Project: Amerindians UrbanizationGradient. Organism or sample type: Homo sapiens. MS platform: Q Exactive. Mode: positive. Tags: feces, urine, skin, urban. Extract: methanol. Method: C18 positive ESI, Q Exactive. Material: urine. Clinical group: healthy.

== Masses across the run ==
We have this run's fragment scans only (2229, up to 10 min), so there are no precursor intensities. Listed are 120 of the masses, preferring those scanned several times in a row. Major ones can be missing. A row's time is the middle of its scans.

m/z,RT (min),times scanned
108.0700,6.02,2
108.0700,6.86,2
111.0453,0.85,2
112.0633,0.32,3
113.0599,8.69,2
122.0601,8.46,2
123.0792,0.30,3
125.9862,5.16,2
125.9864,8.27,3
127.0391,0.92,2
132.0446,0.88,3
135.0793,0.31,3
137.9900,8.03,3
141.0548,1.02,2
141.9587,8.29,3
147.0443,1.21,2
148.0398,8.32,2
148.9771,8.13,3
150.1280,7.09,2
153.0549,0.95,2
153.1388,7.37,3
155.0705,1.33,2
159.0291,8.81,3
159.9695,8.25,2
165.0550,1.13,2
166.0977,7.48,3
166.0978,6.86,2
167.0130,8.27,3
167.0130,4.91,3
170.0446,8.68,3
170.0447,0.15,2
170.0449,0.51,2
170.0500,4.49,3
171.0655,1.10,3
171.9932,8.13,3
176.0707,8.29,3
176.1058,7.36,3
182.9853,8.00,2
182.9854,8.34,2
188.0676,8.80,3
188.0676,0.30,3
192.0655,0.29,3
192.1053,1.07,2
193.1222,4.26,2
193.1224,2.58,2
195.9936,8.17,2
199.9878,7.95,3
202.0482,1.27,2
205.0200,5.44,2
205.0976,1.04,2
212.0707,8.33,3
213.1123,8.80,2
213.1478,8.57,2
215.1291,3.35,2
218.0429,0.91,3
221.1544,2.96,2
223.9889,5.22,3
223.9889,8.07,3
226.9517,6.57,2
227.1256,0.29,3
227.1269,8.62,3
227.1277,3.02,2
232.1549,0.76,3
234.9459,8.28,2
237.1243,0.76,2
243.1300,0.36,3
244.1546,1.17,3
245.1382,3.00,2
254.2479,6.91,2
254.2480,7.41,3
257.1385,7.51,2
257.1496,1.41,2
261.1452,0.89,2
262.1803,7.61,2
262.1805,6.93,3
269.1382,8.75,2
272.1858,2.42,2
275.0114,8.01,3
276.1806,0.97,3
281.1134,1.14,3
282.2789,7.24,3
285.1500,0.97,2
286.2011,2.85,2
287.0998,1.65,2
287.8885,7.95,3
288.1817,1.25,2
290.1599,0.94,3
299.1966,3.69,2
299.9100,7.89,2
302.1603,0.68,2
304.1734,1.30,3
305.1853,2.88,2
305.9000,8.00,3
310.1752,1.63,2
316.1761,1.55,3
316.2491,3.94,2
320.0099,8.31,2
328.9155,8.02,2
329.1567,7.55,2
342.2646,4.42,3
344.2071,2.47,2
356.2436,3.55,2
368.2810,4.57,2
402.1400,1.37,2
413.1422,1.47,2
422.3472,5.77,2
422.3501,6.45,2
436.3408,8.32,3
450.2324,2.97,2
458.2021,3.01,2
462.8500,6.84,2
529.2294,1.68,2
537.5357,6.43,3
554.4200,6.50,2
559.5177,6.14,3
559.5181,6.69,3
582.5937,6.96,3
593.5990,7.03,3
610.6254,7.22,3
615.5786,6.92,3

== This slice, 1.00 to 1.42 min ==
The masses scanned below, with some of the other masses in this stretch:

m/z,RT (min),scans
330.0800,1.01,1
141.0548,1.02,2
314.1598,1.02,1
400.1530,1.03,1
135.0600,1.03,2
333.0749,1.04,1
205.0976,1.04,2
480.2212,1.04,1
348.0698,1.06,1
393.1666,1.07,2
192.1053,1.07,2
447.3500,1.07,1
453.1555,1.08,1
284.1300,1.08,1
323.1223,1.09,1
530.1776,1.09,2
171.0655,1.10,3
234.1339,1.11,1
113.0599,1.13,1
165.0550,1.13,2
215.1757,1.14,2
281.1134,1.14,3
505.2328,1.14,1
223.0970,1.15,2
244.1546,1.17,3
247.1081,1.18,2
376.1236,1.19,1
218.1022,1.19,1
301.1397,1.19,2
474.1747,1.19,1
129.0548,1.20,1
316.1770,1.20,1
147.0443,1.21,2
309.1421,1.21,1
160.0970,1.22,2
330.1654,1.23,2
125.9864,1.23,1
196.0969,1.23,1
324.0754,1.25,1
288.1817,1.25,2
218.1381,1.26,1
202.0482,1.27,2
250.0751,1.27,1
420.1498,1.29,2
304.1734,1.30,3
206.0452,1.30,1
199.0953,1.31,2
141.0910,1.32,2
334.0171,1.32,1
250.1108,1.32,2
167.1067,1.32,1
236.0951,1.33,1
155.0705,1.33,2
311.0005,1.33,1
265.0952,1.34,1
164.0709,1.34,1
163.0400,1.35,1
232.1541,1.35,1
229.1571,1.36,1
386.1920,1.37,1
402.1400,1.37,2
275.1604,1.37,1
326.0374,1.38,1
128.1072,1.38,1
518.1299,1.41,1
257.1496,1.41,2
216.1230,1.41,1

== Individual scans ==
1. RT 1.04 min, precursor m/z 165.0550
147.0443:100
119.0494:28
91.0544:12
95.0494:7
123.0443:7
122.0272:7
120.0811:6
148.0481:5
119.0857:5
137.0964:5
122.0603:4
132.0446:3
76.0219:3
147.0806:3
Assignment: The ion is C9H9O3+. Estimated probability 1.00. Likely class: Cinnamic acids and derivatives.
Annotated peaks:
- 147.0443: C9H7O2+ (loss of H2O)
- 123.0443: C7H7O2+ (loss of C2H2O)
- 119.0494: C8H7O+ (loss of CH2O2)
- 95.0494: C6H7O+ (loss of C3H2O2)
- 91.0544: C7H7+ (loss of C2H2O3)

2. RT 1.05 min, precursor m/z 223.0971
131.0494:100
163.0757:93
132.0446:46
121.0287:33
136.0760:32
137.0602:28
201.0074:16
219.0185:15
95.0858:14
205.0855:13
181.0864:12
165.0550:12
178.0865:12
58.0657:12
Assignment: The ion is C12H15O4+. May be an in-source fragment. Estimated probability 1.00.
Annotated peaks:
- 205.0855: C12H13O3+ (loss of H2O)
- 181.0864: C10H13O3+ (loss of C2H2O)
- 165.0550: C9H9O3+ (loss of C3H6O)
- 163.0757: C10H11O2+ (loss of C2H4O2)
- 137.0602: C8H9O2+ (loss of C4H6O2)
- 131.0494: C9H7O+ (loss of C3H8O3)
- 121.0287: C7H5O2+
- 95.0858: C7H11+

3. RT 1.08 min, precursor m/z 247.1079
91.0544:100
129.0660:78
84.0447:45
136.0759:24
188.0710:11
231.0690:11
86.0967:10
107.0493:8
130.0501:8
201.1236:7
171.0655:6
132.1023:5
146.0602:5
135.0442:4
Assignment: C13H14N2O3, [M+H]+: Antineoplaston A10 or an isomer (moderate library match). O=C1CCC(NC(=O)Cc2ccccc2)C(=O)N1. Class: Organic acids and derivatives > Carboxylic acids and derivatives.
Annotated peaks:
- 136.0759: C8H10NO+
- 129.0660: C5H9N2O2+
- 91.0544: C7H7+
- 84.0447: C4H6NO+

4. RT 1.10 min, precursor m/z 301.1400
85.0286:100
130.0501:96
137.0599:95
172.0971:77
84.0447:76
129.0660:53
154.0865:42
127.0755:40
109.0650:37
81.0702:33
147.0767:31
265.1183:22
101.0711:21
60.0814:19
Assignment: The ion is C13H21N2O6+. Estimated probability 1.00. Likely class: Carboxylic acids and derivatives.
Annotated peaks:
- 265.1183: C13H17N2O4+ (loss of 2 H2O)
- 172.0971: C8H14NO3+
- 154.0865: C8H12NO2+
- 147.0767: C5H11N2O3+
- 137.0599: C8H9O2+
- 130.0501: C5H8NO3+
- 129.0660: C5H9N2O2+
- 127.0755: C7H11O2+
- 109.0650: C7H9O+
- 101.0711: C4H9N2O+
- 85.0286: C4H5O2+
- 84.0447: C4H6NO+
- 81.0702: C6H9+
- 60.0814: C3H10N+

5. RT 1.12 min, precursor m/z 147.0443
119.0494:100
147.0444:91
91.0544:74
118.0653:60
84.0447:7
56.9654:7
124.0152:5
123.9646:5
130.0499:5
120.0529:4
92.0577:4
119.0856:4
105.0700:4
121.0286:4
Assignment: The ion is C9H7O2+. Estimated probability 1.00.
Annotated peaks:
- 147.0444: C9H7O2+ (precursor)
- 119.0494: C8H7O+ (loss of CO)
- 91.0544: C7H7+ (loss of C2O2)

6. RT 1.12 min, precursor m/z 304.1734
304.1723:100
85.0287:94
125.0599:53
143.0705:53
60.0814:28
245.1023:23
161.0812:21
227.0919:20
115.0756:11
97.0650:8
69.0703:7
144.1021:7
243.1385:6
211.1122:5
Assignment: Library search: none. Formula: undetermined. By mass alone: 85.0287 C4H5O2+, 69.0703 C5H9+, 60.0814 C3H10N+. Often a marker: 85.0287 (the acylcarnitine marker); isomers are possible.

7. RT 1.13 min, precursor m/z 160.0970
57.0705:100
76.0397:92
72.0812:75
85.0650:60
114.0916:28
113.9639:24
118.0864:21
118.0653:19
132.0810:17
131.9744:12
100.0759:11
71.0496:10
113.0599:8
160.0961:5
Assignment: Likely formula C7H13NO3 ([M+H]+, ion C7H14NO3+). Estimated probability 0.96. Likely class: Carboxylic acids and derivatives.
Possible structures for C7H13NO3 [M+H]+ (probability):
- Gly-C5:0, CCCCC(=O)NCC(=O)O, p=0.30
- Isovalerylglycine, CC(C)CC(=O)NCC(=O)O, p=0.15
- 2-methylbutyrylglycine, CCC(C)C(=O)NCC(=O)O, p=0.05
- other, p=0.50
Annotated peaks:
- 160.0961: C7H14NO3+ (precursor)
- 118.0864: C5H12NO2+ (loss of C2H2O)
- 114.0916: C6H12NO+ (loss of CH2O2)
- 113.0599: C6H9O2+ (loss of CH5NO)
- 100.0759: C5H10NO+ (loss of C2H4O2)
- 85.0650: C5H9O+ (loss of C2H5NO2)
- 76.0397: C2H6NO2+ (loss of C5H8O)
- 72.0812: C4H10N+ (loss of C3H4O3)
- 71.0496: C4H7O+ (loss of C3H7NO2)
- 57.0705: C4H9+

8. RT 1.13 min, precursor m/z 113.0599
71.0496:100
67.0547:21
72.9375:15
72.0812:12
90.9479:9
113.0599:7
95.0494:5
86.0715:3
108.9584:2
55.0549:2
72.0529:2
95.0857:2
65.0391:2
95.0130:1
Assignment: The ion is C6H9O2+. May be an in-source fragment. Estimated probability 1.00.
Annotated peaks:
- 113.0599: C6H9O2+ (precursor)
- 95.0494: C6H7O+ (loss of H2O)
- 71.0496: C4H7O+ (loss of C2H2O)
- 67.0547: C5H7+ (loss of CH2O2)

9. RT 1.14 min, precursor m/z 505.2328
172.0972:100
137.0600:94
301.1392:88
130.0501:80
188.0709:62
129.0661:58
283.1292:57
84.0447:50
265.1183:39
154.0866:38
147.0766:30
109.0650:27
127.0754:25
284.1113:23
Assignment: Likely formula C24H32N4O8 ([M+H]+, ion C24H33N4O8+). Estimated probability 0.96. Likely class: Carboxylic acids and derivatives.
Annotated peaks:
- 301.1392: C13H21N2O6+
- 284.1113: C11H16N4O5+•
- 283.1292: C13H19N2O5+
- 265.1183: C13H17N2O4+
- 188.0709: C11H10NO2+
- 172.0972: C8H14NO3+
- 154.0866: C8H12NO2+
- 147.0766: C5H11N2O3+
- 137.0600: C8H9O2+
- 130.0501: C5H8NO3+
- 129.0661: C5H9N2O2+
- 127.0754: C7H11O2+
- 109.0650: C7H9O+
- 84.0447: C4H6NO+

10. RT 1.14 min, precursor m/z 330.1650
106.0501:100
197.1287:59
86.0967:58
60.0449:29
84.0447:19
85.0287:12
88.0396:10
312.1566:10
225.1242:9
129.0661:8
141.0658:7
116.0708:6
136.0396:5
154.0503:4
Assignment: The ion is C14H24N3O6+. Estimated probability 1.00. Likely class: Carboxylic acids and derivatives.
Possible structures (probability):
- Glu-Leu-Ser, CC(C)CC(NC(=O)C(N)CCC(=O)O)C(=O)NC(CO)C(=O)O as [M+H-H2O]+, p=0.12
- CC(C)CC(NC(=O)C1CCC(=O)N1)C(=O)NC(CO)C(=O)O as [M+H]+ (in silico), p=0.07
- Glu-Ile-Ser, CCC(C)C(NC(=O)C(N)CCC(=O)O)C(=O)NC(CO)C(=O)O as [M+H-H2O]+, p=0.04
- other, p=0.77
Annotated peaks:
- 312.1566: C14H22N3O5+ (loss of H2O)
- 225.1242: C11H17N2O3+
- 197.1287: C10H17N2O2+
- 141.0658: C6H9N2O2+
- 136.0396: C7H6NO2+
- 129.0661: C5H9N2O2+
- 116.0708: C5H10NO2+
- 106.0501: C3H8NO3+
- 88.0396: C3H6NO2+
- 86.0967: C5H12N+
- 85.0287: C4H5O2+
- 84.0447: C4H6NO+
- 60.0449: C2H6NO+

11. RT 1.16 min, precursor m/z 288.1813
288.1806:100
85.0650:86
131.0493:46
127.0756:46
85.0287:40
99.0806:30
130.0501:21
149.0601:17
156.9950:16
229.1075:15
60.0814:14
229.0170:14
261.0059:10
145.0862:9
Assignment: CAR 7:1;O, C14H25NO5, [M+H]+; acylcarnitine by its class-specific fragments.
Annotated peaks:
- 288.1806: C14H26NO5+ (precursor)
- 229.1075: C11H17O5+ (loss of C3H9N)
- 149.0601: C9H9O2+
- 145.0862: C7H13O3+
- 131.0493: C9H7O+
- 130.0501: C5H8NO3+
- 127.0756: C7H11O2+
- 99.0806: C6H11O+
- 85.0650: C5H9O+
- 85.0287: C4H5O2+
- 60.0814: C3H10N+

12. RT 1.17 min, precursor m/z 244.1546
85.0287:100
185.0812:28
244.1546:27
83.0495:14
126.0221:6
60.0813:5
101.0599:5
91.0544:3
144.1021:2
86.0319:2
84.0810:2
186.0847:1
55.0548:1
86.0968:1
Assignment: Lipid CAR 5:1 (C12H22NO4, [M]+), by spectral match. Double-bond position and branching are not determined. Class: acylcarnitine.
Annotated peaks:
- 244.1546: C12H22NO4+ (precursor)
- 185.0812: C9H13O4+ (loss of C3H9N)
- 144.1021: C7H14NO2+
- 101.0599: C5H9O2+
- 85.0287: C4H5O2+
- 83.0495: C5H7O+
- 60.0813: C3H10N+

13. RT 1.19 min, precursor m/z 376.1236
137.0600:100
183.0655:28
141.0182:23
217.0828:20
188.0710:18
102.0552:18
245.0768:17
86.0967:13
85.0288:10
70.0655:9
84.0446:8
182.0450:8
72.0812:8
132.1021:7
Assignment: Likely formula C15H18O10 ([M+NH4]+, ion C15H22NO10+). A better scan would help confirm this. Estimated probability 0.90.
Annotated peaks:
- 188.0710: C11H10NO2+
- 183.0655: C9H11O4+
- 182.0450: C8H8NO4+
- 141.0182: C6H5O4+
- 137.0600: C8H9O2+
- 85.0288: C4H5O2+

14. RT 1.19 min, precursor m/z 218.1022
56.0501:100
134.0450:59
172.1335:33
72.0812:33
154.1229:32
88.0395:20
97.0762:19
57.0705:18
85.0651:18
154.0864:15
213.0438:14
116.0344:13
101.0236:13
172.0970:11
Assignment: Likely formula C9H15NO5 ([M+H]+, ion C9H16NO5+). Estimated probability 0.99.
Possible structures for C9H15NO5 [M+H]+ (probability):
- 2-(pentanoylamino)butanedioic acid, CCCCC(=O)NC(CC(=O)O)C(=O)O (in silico), p=0.19
- 2-(3-methylbutanoylamino)butanedioic acid, CC(C)CC(=O)NC(CC(=O)O)C(=O)O, p=0.07
- other, p=0.74
Annotated peaks:
- 172.0970: C8H14NO3+ (loss of CH2O2)
- 154.0864: C8H12NO2+ (loss of CH2O2 + H2O)
- 134.0450: C4H8NO4+ (loss of C5H8O)
- 116.0344: C4H6NO3+
- 101.0236: C4H5O3+
- 88.0395: C3H6NO2+
- 85.0651: C5H9O+
- 72.0812: C4H10N+
- 57.0705: C4H9+
- 56.0501: C3H6N+

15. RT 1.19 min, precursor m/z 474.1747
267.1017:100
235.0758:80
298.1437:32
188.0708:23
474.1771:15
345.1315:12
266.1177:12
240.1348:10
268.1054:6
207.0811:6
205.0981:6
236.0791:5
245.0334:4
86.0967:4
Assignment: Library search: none. Formula: undetermined. Losses from the precursor: C5H7NO3 to 345.1315, C6H8O6 to 298.1437.

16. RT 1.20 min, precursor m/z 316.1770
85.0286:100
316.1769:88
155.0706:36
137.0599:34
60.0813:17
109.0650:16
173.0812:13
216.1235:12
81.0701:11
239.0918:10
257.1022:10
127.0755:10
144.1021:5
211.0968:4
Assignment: Level 3: CAR 8:2;O2 | C15H25NO6 | [M+H]+. Only the carbons, unsaturation and extra oxygens of the chain are known.
Annotated peaks:
- 316.1769: C15H26NO6+ (precursor)
- 257.1022: C12H17O6+ (loss of C3H9N)
- 239.0918: C12H15O5+
- 216.1235: C10H18NO4+
- 173.0812: C8H13O4+
- 155.0706: C8H11O3+
- 144.1021: C7H14NO2+
- 137.0599: C8H9O2+
- 127.0755: C7H11O2+
- 109.0650: C7H9O+
- 85.0286: C4H5O2+
- 81.0701: C6H9+
- 60.0813: C3H10N+

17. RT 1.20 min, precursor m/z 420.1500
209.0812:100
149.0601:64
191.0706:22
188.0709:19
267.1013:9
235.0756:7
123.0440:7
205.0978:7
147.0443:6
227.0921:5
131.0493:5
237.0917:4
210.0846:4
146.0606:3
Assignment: Likely formula C17H22O11 ([M+NH4]+, ion C17H26NO11+). Estimated probability 0.92.
Possible structures for C17H22O11 [M+NH4]+ (probability):
- O=C(CCC(O)Cc1ccc(O)c(O)c1)OC1OC(C(=O)O)C(O)C(O)C1O, p=0.18
- O=C(CCC(O)Cc1cc(O)cc(O)c1)OC1OC(C(=O)O)C(O)C(O)C1O, p=0.04
- other, p=0.78
Annotated peaks:
- 237.0917: C16H13O2+
- 227.0921: C11H15O5+
- 209.0812: C11H13O4+
- 191.0706: C11H11O3+
- 188.0709: C11H10NO2+
- 149.0601: C9H9O2+
- 147.0443: C9H7O2+
- 131.0493: C9H7O+
- 123.0440: C7H7O2+

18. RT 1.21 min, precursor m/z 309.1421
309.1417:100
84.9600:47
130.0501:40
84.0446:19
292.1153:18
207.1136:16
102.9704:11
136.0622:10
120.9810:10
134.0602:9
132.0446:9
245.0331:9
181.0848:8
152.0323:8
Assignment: Likely formula C13H22N2O5 ([M+Na]+, ion C13H22N2NaO5+). Estimated probability 0.96. Likely class: Carboxylic acids and derivatives.
Annotated peaks:
- 309.1417: C13H22N2NaO5+ (precursor)
- 292.1153: C13H19NNaO5+ (loss of NH3)
- 207.1136: C11H15N2O2+
- 181.0848: C8H14NaO3+
- 152.0323: C5H7NNaO3+
- 134.0602: C8H8NO+
- 132.0446: C8H6NO+
- 130.0501: C5H8NO3+
- 84.0446: C4H6NO+

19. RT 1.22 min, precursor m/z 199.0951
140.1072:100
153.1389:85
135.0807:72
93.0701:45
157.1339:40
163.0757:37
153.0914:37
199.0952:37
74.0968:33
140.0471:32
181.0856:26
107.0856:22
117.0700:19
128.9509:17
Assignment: Tentative composition C10H15O4+. Estimated probability 0.73.
Annotated peaks:
- 199.0952: C10H15O4+ (precursor)
- 181.0856: C10H13O3+ (loss of H2O)
- 163.0757: C10H11O2+ (loss of 2 H2O)
- 153.0914: C9H13O2+ (loss of CH2O2)
- 140.0471: C7H8O3+•
- 135.0807: C9H11O+ (loss of CH2O2 + H2O)
- 117.0700: C9H9+
- 107.0856: C8H11+ (loss of C2H4O4)
- 93.0701: C7H9+

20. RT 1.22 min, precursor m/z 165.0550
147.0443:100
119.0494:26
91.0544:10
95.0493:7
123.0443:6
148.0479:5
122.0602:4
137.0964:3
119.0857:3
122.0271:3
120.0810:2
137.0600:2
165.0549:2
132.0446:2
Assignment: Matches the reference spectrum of p-coumaric acid. Formula C9H8O3, ion [M+H]+, structure O=C(O)C=Cc1ccc(O)cc1. The isomer 3-hydroxycinnamic acid (O=C(O)C=Cc1cccc(O)c1) fits about as well. Compound class: Phenylpropanoids and polyketides > Cinnamic acids and derivatives.
Annotated peaks:
- 165.0549: C9H9O3+ (precursor)
- 147.0443: C9H7O2+ (loss of H2O)
- 123.0443: C7H7O2+ (loss of C2H2O)
- 119.0494: C8H7O+ (loss of CH2O2)
- 95.0493: C6H7O+ (loss of C3H2O2)
- 91.0544: C7H7+ (loss of C2H2O3)

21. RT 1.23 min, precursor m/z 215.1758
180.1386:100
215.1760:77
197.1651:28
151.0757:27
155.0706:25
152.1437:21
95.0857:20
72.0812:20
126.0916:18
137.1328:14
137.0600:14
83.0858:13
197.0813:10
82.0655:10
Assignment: Likely formula C11H22N2O2 ([M+H]+, ion C11H23N2O2+). Estimated probability 0.80.
Annotated peaks:
- 215.1760: C11H23N2O2+ (precursor)
- 197.1651: C11H21N2O+ (loss of H2O)
- 180.1386: C11H18NO+ (loss of H2O + NH3)
- 152.1437: C10H18N+ (loss of CH5NO2)
- 137.1328: C10H17+ (loss of CH6N2O2)
- 126.0916: C7H12NO+ (loss of C4H11NO)
- 95.0857: C7H11+
- 83.0858: C6H11+
- 82.0655: C5H8N+
- 72.0812: C4H10N+

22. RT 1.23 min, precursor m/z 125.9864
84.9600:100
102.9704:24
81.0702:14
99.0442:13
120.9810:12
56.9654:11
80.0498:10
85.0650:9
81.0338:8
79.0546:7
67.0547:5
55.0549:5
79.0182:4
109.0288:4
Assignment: Likely calcium adduct ion: CaC3H4NO2+. Estimated probability 0.65.

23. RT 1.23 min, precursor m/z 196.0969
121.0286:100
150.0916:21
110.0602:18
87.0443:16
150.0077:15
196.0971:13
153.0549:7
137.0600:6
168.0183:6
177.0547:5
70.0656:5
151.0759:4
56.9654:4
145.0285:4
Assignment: Likely formula C10H13NO3 ([M+H]+, ion C10H14NO3+). Estimated probability 0.87.
Annotated peaks:
- 196.0971: C10H14NO3+ (precursor)
- 153.0549: C8H9O3+ (loss of C2H5N)
- 151.0759: C9H11O2+ (loss of CH3NO)
- 150.0916: C9H12NO+ (loss of CH2O2)
- 137.0600: C8H9O2+ (loss of C2H5NO)
- 121.0286: C7H5O2+ (loss of C3H9NO)
- 110.0602: C6H8NO+ (loss of C4H6O2)
- 87.0443: C4H7O2+
- 70.0656: C4H8N+

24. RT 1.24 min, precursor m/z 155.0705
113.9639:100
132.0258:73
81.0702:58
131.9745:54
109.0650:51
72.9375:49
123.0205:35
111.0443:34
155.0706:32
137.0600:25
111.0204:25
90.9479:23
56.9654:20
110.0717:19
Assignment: Tentative composition C8H11O3+. Much of the strong signal is not assigned to this ion.

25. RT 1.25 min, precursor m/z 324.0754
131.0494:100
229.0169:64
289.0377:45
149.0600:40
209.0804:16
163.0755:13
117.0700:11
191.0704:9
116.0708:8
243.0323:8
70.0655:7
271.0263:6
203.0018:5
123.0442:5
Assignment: Likely formula C11H14O8S ([M+NH4]+, ion C11H18NO8S+). Estimated probability 0.93.
Possible structures for C11H14O8S [M+NH4]+ (probability):
- 4-hydroxy-5-(4-hydroxy-3-sulfooxyphenyl)pentanoic acid, O=C(O)CCC(O)Cc1ccc(O)c(OS(=O)(=O)O)c1, p=0.25
- 4-Hydroxy-5-(3',4'-dihydroxyphenyl)-valeric acid 4'-sulfate, O=C(O)CCC(O)Cc1ccc(OS(=O)(=O)O)c(O)c1, p=0.07
- 4-hydroxy-5-(dihydroxyphenyl)-valeric acid-O-sulphate, O=C(CCC(O)Cc1ccc(O)c(O)c1)OS(=O)(=O)O, p=0.03
- other, p=0.65
Annotated peaks:
- 289.0377: C11H13O7S+ (loss of H2O + NH3)
- 271.0263: C11H11O6S+ (loss of 2 H2O + NH3)
- 243.0323: C10H11O5S+
- 229.0169: C9H9O5S+
- 203.0018: C7H7O5S+
- 163.0755: C10H11O2+
- 149.0600: C9H9O2+
- 131.0494: C9H7O+
- 123.0442: C7H7O2+
- 117.0700: C9H9+

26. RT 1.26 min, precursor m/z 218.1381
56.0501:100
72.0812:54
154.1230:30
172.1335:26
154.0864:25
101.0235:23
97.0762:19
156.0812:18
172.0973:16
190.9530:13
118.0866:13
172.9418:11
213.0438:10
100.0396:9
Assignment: Tentative composition C10H20NO4+. Estimated probability 0.83.
Annotated peaks:
- 172.1335: C9H18NO2+ (loss of CH2O2)
- 172.0973: C8H14NO3+ (loss of C2H6O)
- 154.1230: C9H16NO+ (loss of CH2O2 + H2O)
- 154.0864: C8H12NO2+
- 118.0866: C5H12NO2+
- 101.0235: C4H5O3+
- 100.0396: C4H6NO2+
- 72.0812: C4H10N+
- 56.0501: C3H6N+

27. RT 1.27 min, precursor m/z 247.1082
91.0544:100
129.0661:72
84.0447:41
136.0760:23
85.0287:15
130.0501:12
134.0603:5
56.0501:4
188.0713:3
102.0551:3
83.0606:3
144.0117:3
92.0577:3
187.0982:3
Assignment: Putatively Antineoplaston A10 (C13H14N2O3, [M+H]+): O=C1CCC(NC(=O)Cc2ccccc2)C(=O)N1. Compound class: Organic acids and derivatives > Carboxylic acids and derivatives.
Annotated peaks:
- 136.0760: C8H10NO+ (piece *NC(=O)Cc1ccccc1)
- 129.0661: C5H9N2O2+ (piece *NC1CCC(=O)NC1=O)
- 91.0544: C7H7+ benzyl/tropylium
- 84.0447: C4H6NO+
- 83.0606: C4H7N2+
- 56.0501: C3H6N+

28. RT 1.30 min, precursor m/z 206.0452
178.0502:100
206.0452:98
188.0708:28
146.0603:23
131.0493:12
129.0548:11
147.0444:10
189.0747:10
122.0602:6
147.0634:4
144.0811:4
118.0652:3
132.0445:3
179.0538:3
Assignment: The ion is C10H8NO4+. Estimated probability 1.00.
Annotated peaks:
- 206.0452: C10H8NO4+ (precursor)
- 178.0502: C9H8NO3+ (loss of CO)
- 147.0444: C9H7O2+ (loss of CHNO2)
- 131.0493: C9H7O+ (loss of CHNO3)
- 122.0602: C7H8NO+ (loss of C3O3)

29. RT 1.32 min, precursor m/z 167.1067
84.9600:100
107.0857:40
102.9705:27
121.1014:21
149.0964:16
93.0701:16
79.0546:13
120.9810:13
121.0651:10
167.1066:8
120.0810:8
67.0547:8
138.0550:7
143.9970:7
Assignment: Likely formula C10H14O2 ([M+H]+, ion C10H15O2+). Much of the strong signal is not assigned to this ion.

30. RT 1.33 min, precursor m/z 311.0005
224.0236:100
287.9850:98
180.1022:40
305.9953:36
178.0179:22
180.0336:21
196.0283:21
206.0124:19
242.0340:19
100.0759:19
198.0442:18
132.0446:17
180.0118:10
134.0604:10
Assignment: Likely calcium adduct ion: CaC10H11N2O5S+. Estimated probability 0.53.

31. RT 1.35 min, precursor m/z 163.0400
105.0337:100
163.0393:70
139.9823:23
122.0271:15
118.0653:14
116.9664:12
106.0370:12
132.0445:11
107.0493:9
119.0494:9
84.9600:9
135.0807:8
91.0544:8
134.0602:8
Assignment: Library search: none. Formula candidates: C9H7O3+ 0.28. By mass alone: 91.0544 C7H7+.

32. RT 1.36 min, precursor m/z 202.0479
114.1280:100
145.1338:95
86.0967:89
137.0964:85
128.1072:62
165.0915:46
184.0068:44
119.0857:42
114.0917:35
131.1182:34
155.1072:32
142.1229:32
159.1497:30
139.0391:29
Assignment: Tentative composition C9H9NNaO3+. This ion alone may not settle the call. Much of the strong signal is not assigned to this ion.

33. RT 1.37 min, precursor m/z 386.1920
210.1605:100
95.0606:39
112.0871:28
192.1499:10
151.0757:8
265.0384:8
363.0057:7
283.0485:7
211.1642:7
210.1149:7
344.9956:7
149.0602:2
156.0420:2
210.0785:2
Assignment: Likely formula C17H27N3O7 ([M+H]+, ion C17H28N3O7+). Estimated probability 0.79. Likely class: Organooxygen compounds.
Possible structures for C17H27N3O7 [M+H]+ (probability):
- CCCCCC(=O)NCCc1cncn1C1OC(C(=O)O)C(O)C(O)C1O (in silico), p=0.21
- other, p=0.79
Annotated peaks:
- 210.1605: C11H20N3O+
- 192.1499: C11H18N3+
- 151.0757: C9H11O2+
- 112.0871: C5H10N3+
- 95.0606: C5H7N2+

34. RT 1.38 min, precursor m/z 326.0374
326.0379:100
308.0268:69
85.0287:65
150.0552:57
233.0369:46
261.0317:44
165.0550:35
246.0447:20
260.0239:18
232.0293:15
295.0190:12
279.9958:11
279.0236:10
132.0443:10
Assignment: [M+H]+ of C11H11N5O3S2, probably Urothion, CSc1c(C(O)CO)sc2nc3nc(N)[nH]c(=O)c3nc12. Estimated probability 0.75.
Possible structures for C11H11N5O3S2 [M+H]+ (probability):
- Urothion, CSc1c(C(O)CO)sc2nc3nc(N)[nH]c(=O)c3nc12, p=0.75
- other, p=0.25
Annotated peaks:
- 326.0379: C11H12N5O3S2+ (precursor)
- 308.0268: C11H10N5O2S2+ (loss of H2O)
- 295.0190: C10H9N5O2S2+•
- 279.9958: C9H6N5O2S2+ (loss of C2H6O)
- 279.0236: C10H9N5OS2+•
- 261.0317: C10H7N5O2S+•
- 260.0239: C10H6N5O2S+
- 246.0447: C10H8N5OS+ (loss of CH4O2S)
- 232.0293: C9H6N5OS+ (loss of C2H6O2S)
- 150.0552: C8H8NO2+
- 132.0443: C8H6NO+
- 85.0287: C4H5O2+

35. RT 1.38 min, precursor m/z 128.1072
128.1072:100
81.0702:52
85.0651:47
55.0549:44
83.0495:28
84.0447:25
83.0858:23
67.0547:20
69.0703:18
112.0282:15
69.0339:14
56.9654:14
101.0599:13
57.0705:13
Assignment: Likely formula C7H13NO ([M+H]+, ion C7H14NO+). Estimated probability 0.72.
Annotated peaks:
- 128.1072: C7H14NO+ (precursor)
- 85.0651: C5H9O+ (loss of C2H5N)
- 84.0447: C4H6NO+ (loss of C3H8)
- 83.0858: C6H11+ (loss of CH3NO)
- 83.0495: C5H7O+ (loss of C2H7N)
- 81.0702: C6H9+ (loss of CH5NO)
- 69.0703: C5H9+ (loss of C2H5NO)
- 69.0339: C4H5O+ (loss of C3H9N)
- 67.0547: C5H7+ (loss of C2H7NO)
- 57.0705: C4H9+ (loss of C3H5NO)
- 55.0549: C4H7+ (loss of C3H7NO)

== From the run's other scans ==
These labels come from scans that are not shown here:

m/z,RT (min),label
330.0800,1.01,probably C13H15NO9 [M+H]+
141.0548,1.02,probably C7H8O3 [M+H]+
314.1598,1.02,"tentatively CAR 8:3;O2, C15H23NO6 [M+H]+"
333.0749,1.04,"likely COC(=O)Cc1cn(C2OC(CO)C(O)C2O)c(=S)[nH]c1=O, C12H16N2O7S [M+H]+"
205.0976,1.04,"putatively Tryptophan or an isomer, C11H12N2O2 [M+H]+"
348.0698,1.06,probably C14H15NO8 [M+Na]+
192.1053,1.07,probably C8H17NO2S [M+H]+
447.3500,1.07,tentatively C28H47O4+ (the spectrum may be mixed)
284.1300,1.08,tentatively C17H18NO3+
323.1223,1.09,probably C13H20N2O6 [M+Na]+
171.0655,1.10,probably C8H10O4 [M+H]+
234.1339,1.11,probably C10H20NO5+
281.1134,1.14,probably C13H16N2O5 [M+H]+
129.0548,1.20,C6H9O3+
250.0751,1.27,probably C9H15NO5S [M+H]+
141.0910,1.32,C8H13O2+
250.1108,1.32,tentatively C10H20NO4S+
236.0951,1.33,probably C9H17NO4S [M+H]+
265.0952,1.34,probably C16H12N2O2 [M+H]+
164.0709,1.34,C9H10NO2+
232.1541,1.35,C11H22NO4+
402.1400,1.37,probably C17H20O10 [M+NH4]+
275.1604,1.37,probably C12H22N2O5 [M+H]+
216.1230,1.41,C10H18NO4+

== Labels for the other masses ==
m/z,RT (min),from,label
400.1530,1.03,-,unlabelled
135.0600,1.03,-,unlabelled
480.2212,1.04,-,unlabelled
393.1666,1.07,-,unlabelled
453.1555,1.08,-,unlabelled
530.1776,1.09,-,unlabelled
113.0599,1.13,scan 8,C6H9O2+
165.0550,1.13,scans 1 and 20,"putatively p-coumaric acid or an isomer, C9H8O3 [M+H]+"
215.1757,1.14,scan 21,probably C11H22N2O2 [M+H]+
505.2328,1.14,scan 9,probably C24H32N4O8 [M+H]+
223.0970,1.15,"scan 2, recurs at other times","C12H15O4+ (perhaps background, or a peak's tail)"
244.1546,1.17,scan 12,"putatively CAR 5:1, C12H22NO4 [M]+"
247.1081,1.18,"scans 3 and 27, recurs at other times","putatively Antineoplaston A10, C13H14N2O3 [M+H]+ (perhaps background, or a peak's tail)"
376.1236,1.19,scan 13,probably C15H18O10 [M+NH4]+
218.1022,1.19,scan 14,probably C9H15NO5 [M+H]+
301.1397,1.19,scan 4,C13H21N2O6+
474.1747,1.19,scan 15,unlabelled
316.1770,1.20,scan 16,"CAR 8:2;O2, C15H25NO6 [M+H]+"
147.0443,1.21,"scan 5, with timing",probably [M+H-H2O]+ of the molecule that gives 165.0550 (putatively p-coumaric acid or an isomer)
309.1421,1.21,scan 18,probably C13H22N2O5 [M+Na]+
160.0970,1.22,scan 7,probably C7H13NO3 [M+H]+
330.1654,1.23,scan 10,C14H24N3O6+
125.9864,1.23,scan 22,probably a calcium adduct ion
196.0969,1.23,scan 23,probably C10H13NO3 [M+H]+
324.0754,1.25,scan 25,probably C11H14O8S [M+NH4]+
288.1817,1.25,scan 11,"CAR 7:1;O, C14H25NO5 [M+H]+"
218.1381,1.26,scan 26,tentatively C10H20NO4+
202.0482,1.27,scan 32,tentatively C9H9NNaO3+ (the spectrum may be mixed)
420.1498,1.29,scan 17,probably C17H22O11 [M+NH4]+
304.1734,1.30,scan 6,unlabelled
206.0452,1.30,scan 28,C10H8NO4+
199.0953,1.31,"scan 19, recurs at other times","tentatively C10H15O4+ (perhaps background, or a peak's tail)"
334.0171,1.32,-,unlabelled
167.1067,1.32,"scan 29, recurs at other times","probably C10H14O2 [M+H]+ (the spectrum may be mixed) (perhaps background, or a peak's tail)"
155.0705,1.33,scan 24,tentatively C8H11O3+ (the spectrum may be mixed)
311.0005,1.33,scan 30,probably a calcium adduct ion
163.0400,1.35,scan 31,unlabelled
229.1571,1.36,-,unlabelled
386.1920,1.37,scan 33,probably C17H27N3O7 [M+H]+
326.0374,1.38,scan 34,"likely Urothion, C11H11N5O3S2 [M+H]+"
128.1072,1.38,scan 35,probably C7H13NO [M+H]+
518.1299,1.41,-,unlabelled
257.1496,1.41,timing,probably [M+H-H2O]+ of the molecule that gives 275.1604 (C12H22N2O5)

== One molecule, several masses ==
- At 1.13 min, 2 masses probably come from one molecule, putatively p-coumaric acid or an isomer (C9H8O3): 165.0550 [M+H]+ and 147.0443 [M+H-H2O]+.
- At 1.37 min, 2 masses probably come from one molecule, C12H22N2O5: 275.1604 [M+H]+ and 257.1496 [M+H-H2O]+.